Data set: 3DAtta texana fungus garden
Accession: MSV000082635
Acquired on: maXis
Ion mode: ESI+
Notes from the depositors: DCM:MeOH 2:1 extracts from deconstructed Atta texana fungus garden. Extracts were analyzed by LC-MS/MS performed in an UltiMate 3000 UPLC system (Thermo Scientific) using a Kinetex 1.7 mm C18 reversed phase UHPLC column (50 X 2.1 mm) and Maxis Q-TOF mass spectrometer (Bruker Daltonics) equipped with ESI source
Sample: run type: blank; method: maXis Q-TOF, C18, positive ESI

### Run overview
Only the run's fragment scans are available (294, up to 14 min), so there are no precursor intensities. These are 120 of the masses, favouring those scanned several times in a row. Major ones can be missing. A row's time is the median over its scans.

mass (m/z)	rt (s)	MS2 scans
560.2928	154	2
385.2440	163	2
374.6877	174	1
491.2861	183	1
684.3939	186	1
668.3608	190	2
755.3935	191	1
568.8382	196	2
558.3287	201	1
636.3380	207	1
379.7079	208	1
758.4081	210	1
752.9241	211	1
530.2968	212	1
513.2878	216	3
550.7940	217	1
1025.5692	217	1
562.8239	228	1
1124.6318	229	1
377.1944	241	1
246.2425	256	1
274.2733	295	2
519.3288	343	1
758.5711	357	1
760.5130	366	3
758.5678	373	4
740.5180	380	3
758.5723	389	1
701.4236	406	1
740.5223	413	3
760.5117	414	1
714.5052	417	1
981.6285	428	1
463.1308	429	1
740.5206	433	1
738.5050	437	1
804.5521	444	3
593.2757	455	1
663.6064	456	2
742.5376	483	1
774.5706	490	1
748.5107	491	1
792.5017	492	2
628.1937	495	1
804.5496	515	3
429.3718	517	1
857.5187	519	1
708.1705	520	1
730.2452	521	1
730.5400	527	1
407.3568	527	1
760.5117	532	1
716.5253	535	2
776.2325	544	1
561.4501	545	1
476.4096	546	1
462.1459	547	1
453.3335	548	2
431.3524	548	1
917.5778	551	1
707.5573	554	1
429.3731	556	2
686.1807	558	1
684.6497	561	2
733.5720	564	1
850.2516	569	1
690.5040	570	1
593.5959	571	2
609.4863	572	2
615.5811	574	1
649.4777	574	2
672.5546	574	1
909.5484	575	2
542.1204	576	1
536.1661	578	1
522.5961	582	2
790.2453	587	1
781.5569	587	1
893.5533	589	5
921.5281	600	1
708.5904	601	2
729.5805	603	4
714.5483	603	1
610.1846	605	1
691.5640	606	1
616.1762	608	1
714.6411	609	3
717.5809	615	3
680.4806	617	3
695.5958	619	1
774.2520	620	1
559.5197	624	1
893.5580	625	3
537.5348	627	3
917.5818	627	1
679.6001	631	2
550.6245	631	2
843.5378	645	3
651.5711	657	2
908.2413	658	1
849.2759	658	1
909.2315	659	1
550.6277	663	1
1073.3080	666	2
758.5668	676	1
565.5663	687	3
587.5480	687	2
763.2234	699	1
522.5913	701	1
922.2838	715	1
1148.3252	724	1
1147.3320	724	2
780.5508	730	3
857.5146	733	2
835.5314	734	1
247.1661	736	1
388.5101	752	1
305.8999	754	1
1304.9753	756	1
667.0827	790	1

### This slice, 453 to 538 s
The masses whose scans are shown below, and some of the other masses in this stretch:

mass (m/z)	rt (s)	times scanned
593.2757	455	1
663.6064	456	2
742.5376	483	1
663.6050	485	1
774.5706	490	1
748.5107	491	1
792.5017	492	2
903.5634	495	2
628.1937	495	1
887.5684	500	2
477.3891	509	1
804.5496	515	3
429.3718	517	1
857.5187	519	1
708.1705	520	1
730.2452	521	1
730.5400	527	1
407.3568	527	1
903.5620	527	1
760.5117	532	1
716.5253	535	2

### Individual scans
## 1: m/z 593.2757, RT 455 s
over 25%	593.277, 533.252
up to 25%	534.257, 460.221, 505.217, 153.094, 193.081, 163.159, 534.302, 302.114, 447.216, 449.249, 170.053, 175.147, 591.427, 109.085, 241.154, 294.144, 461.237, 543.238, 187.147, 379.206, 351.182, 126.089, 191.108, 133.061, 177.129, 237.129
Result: Ion formula probably C35H37N4O5+.
Fragment ions: 133.061 C4H9N2O3+; 175.147 C13H19+; 187.147 C14H19+; 193.081 C6H13N2O5+; 241.154 C12H21N2O3+; 294.144 C14H20N3O4+; 302.114 C15H16N3O4+; 351.182 C20H23N4O2+; 379.206 C28H27O+; 449.249 C32H33O2+; 460.221 C27H30N3O4+; 505.217 C35H27N3O+•; 533.252 C33H33N4O3+ (loss of C2H4O2); 543.238 C34H31N4O3+; 593.277 C35H37N4O5+ (precursor)

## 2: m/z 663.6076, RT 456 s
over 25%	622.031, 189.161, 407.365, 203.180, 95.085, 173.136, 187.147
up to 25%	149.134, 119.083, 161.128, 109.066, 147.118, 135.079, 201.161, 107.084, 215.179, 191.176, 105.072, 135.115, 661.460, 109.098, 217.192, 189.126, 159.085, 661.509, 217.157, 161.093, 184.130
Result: Small ions: 95.085 C7H11+.

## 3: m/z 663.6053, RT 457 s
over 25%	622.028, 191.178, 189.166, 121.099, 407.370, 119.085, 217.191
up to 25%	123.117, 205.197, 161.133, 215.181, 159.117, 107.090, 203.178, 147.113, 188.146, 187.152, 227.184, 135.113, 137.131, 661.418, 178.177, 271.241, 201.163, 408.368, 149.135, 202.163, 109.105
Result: Small ions: 161.133 C12H17+, 159.117 C12H15+, 123.117 C9H15+, 119.085 C9H11+.

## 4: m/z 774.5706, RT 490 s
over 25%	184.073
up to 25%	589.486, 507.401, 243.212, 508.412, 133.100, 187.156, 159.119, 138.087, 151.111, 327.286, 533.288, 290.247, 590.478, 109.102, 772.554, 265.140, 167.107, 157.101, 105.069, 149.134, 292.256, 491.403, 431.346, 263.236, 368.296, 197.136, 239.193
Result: Small ions: 157.101 C12H13+, 105.069 C8H9+.

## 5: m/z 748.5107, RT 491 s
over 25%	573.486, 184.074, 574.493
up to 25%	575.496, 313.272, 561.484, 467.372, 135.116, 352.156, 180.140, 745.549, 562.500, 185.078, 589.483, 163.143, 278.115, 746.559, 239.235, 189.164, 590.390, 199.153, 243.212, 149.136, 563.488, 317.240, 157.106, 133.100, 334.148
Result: Ion formula probably C39H75NO10P+. Likely class: Glycerophospholipids.
Fragment ions: 133.100 C10H13+; 135.116 C10H15+; 184.074 C5H15NO4P+; 189.164 C14H21+; 239.235 C16H31O+; 278.115 C11H21NO5P+; 313.272 C19H37O3+; 467.372 C28H51O5+; 561.484 C36H65O4+; 562.500 C32H68NO6+; 563.488 C32H67O7+; 573.486 C37H65O4+; 574.493 C33H69NO4P+; 589.483 C37H65O5+

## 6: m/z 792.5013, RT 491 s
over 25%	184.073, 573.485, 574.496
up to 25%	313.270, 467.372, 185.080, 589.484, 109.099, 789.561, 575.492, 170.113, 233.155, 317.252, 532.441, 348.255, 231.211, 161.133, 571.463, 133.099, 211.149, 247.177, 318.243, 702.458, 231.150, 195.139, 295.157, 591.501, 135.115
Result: Ion formula probably C40H75NO12P+. Likely class: Glycerophospholipids.
Fragment ions: 161.133 C12H17+; 184.073 C5H15NO4P+; 185.080 C9H13O4+; 231.211 C17H27+; 233.155 C15H21O2+; 318.243 C20H32NO2+; 348.255 C21H34NO3+; 467.372 C28H51O5+; 573.485 C37H65O4+; 574.496 C33H69NO4P+; 589.484 C37H65O5+; 591.501 C37H67O5+

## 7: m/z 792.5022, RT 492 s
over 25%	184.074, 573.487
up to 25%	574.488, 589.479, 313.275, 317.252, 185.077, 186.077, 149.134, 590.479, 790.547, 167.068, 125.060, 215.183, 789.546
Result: Ion formula probably C40H75NO12P+. Likely class: Glycerophospholipids.
Fragment ions: 125.060 C7H9O2+; 184.074 C5H15NO4P+; 573.487 C37H65O4+; 589.479 C37H65O5+; 590.479 C36H64NO5+

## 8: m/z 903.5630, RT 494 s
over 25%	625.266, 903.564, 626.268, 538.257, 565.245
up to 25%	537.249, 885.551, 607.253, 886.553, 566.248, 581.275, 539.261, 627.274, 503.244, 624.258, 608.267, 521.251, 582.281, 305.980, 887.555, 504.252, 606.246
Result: Ion formula probably C55H75N4O7+. The call may need more than this one scan.
Fragment ions: 537.249 C32H33N4O4+; 565.245 C33H33N4O5+; 581.275 C34H37N4O5+; 606.246 C37H36NO7+; 607.253 C35H35N4O6+; 608.267 C37H38NO7+; 625.266 C35H37N4O7+; 885.551 C55H73N4O6+ (loss of H2O); 903.564 C55H75N4O7+ (precursor)
Ranked candidates for C55H74N4O7 [M+H]+: C=Cc1c(C)c2cc3nc(c4c5nc(cc6[nH]c(cc1[nH]2)c(C)c6CC)C(C)=C5C(=O)OC4(O)C(=O)OC)C(CCC(=O)OCC=C(C)CCCC(C)CCCC(C)CCCC(C)C)C3C, p=0.11; other, p=0.89

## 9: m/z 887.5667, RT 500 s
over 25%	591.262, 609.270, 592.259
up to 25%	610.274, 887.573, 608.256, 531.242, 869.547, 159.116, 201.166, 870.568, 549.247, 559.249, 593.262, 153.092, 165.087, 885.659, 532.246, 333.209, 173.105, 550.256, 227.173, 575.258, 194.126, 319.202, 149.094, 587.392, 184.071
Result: Ion formula probably C55H75N4O6+. The call may need more than this one scan.
Fragment ions: 159.116 C12H15+; 165.087 C5H13N2O4+; 184.071 C7H10N3O3+; 319.202 C18H27N2O3+; 531.242 C35H33NO4+•; 549.247 C33H33N4O4+; 550.256 C35H36NO5+; 559.249 C37H35O5+; 591.262 C35H35N4O5+; 592.259 C36H36N2O6+•; 609.270 C35H37N4O6+; 887.573 C55H75N4O6+ (precursor)
Ranked candidates for C55H74N4O6 [M+H]+: Bacteriochlorophyll B, CC=C1c2cc3[nH]c4c(c3C)C(=O)C(C(=O)OC)c4c3nc(cc4[nH]c(cc(n2)C1C)c(C(C)=O)c4C)C(C)C3CCC(=O)OCC=C(C)CCCC(C)CCCC(C)CCCC(C)C, p=0.10; C=Cc1c2[nH]c(c1C)C=C1NC(=C3c4[nH]c(c(C)c4C(=O)C3C(=O)OC)C=c3[nH]c(c(C=O)c3CC)=C2)C(CCC(=O)OCC=C(C)CCCC(C)CCCC(C)CCCC(C)C)C1C, p=0.03; other, p=0.87

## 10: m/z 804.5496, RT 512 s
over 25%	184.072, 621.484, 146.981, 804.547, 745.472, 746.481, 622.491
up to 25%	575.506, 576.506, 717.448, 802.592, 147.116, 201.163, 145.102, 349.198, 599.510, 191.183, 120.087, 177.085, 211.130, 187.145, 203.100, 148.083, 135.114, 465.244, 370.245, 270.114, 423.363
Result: Ion formula probably C44H80NNaO8P+. Likely class: Glycerophospholipids.
Fragment ions: 146.981 C2H5NaO4P+; 147.116 C11H15+; 201.163 C15H21+; 211.130 C10H20NaO3+; 423.363 C30H47O+; 575.506 C37H67O4+; 599.510 C34H73NaO4P+; 717.448 C39H67NaO8P+ (loss of C5H13N); 745.472 C41H71NaO8P+ (loss of C3H9N); 746.481 C41H72NaO8P+•; 804.547 C44H80NNaO8P+ (precursor)

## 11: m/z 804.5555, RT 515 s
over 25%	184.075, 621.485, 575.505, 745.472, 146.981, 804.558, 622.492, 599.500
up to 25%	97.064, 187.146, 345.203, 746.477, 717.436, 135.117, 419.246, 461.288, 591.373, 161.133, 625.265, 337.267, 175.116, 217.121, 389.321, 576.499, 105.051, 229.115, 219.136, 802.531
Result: Likely the lipid PC 38:7 (C46H78NO8P, [M+H]+).
Fragment ions: 97.064 C6H9O+; 135.117 C10H15+; 161.133 C12H17+; 184.075 C12H10NO+; 217.121 C14H17O2+; 345.203 C14H34O7P+; 389.321 C29H41+; 576.499 C36H66NO4+; 599.500 C39H67O4+; 804.558 C46H79NO8P+ (precursor)

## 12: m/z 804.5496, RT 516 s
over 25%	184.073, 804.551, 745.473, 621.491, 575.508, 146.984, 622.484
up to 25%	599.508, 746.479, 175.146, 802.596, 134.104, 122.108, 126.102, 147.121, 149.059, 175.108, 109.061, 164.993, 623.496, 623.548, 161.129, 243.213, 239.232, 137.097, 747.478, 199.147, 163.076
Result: Ion formula probably C44H80NNaO8P+. Likely class: Glycerophospholipids.
Fragment ions: 146.984 C4H4O4P+; 149.059 C9H9O2+; 163.076 C10H11O2+; 164.993 C2H7NaO5P+; 199.147 C15H19+; 745.473 C41H71NaO8P+ (loss of C3H9N); 804.551 C44H80NNaO8P+ (precursor)

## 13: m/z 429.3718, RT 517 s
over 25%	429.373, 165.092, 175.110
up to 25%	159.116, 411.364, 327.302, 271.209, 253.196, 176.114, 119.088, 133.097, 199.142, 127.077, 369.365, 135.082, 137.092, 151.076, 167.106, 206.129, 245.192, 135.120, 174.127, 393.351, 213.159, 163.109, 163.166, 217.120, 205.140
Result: Ion formula probably C29H49O2+.

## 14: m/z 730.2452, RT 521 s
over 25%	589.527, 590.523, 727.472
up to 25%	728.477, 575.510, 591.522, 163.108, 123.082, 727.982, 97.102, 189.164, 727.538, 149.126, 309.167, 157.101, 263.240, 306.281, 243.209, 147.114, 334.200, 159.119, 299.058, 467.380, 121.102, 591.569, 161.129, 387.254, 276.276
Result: Small ions: 157.101 C12H13+, 97.102 C7H13+.

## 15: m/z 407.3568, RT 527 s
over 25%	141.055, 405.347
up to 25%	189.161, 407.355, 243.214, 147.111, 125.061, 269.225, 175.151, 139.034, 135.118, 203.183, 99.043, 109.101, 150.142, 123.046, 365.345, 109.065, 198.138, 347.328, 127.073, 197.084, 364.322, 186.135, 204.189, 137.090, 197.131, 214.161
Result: Precursor loses C2H2O to 365.345. Small ions: 141.055 C7H9O3+, 135.118 C10H15+, 125.061 C7H9O2+, 109.101 C8H13+, 109.065 C7H9O+.

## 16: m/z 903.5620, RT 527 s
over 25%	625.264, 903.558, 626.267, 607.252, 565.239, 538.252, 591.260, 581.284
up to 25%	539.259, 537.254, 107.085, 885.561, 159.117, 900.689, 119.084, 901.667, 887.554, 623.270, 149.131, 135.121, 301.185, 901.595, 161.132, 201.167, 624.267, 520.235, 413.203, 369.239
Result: Ion formula probably C55H75N4O7+. Likely class: Tetrapyrroles and derivatives.
Fragment ions: 107.085 C8H11+; 159.117 C12H15+; 161.132 C12H17+; 301.185 C13H25N4O4+; 369.239 C19H33N2O5+; 538.252 C29H36N3O7+; 539.259 C38H35O3+; 581.284 C35H39N3O5+•; 591.260 C35H35N4O5+; 607.252 C35H35N4O6+; 623.270 C37H39N2O7+; 624.267 C36H38N3O7+; 625.264 C35H37N4O7+; 903.558 C55H75N4O7+ (precursor)
Ranked candidates for C55H74N4O7 [M+H]+: C=Cc1c(C)c2cc3nc(c4c5nc(cc6[nH]c(cc1[nH]2)c(C)c6CC)C(C)=C5C(=O)OC4(O)C(=O)OC)C(CCC(=O)OCC=C(C)CCCC(C)CCCC(C)CCCC(C)C)C3C, p=0.14; C=Cc1c(C)c2cc3nc(c4c5nc(cc6[nH]c(cc1[nH]2)c(C)c6CC)C(C)=C5C1(O)OOC41C(=O)OC)C(CCC(=O)OCC=C(C)CCCC(C)CCCC(C)CCCC(C)C)C3C, p=0.07; other, p=0.79

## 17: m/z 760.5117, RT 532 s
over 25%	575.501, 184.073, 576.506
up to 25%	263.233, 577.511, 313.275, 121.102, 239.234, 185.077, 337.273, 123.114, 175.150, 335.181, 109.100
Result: [M+H]+ of PS 34:2, C40H74NO10P (rule-based lipid annotation). Sum composition; the individual chains are not resolved.
Fragment ions: 109.100 C8H13+; 121.102 C9H13+; 337.273 C21H37O3+; 575.501 C37H67O4+

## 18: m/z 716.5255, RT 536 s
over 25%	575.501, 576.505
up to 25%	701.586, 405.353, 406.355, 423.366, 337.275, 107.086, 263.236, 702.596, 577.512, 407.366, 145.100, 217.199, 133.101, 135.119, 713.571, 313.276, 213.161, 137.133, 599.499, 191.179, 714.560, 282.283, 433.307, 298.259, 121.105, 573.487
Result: Level 3: PE 34:2 | C39H74NO8P | [M+H]+. Sum composition; the individual chains are not resolved.
Fragment ions: 107.086 C8H11+; 133.101 C10H13+; 191.179 C14H23+; 263.236 C18H31O+; 407.366 C23H52O3P+; 433.307 C23H46O5P+; 573.487 C37H65O4+; 575.501 C37H67O4+

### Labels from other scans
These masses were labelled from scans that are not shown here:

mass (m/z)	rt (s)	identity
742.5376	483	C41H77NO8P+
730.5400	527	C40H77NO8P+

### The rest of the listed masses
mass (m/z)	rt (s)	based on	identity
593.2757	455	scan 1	tentatively C35H37N4O5+
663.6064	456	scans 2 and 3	unknown
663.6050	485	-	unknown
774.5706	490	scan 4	unknown
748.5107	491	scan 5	tentatively C39H75NO10P+
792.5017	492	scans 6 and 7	tentatively C40H75NO12P+
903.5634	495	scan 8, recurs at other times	tentatively C55H75N4O7+ (perhaps background, or a peak's tail)
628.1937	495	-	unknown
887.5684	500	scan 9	tentatively C55H75N4O6+
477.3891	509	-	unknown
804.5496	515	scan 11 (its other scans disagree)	likely PC 38:7, C46H78NO8P [M+H]+
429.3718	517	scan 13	tentatively C29H49O2+
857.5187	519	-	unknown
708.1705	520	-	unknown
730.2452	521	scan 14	unknown
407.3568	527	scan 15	unknown
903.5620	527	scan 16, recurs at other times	tentatively C55H75N4O7+ (perhaps background, or a peak's tail)
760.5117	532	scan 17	PS 34:2, C40H74NO10P [M+H]+
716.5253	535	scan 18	PE 34:2, C39H74NO8P [M+H]+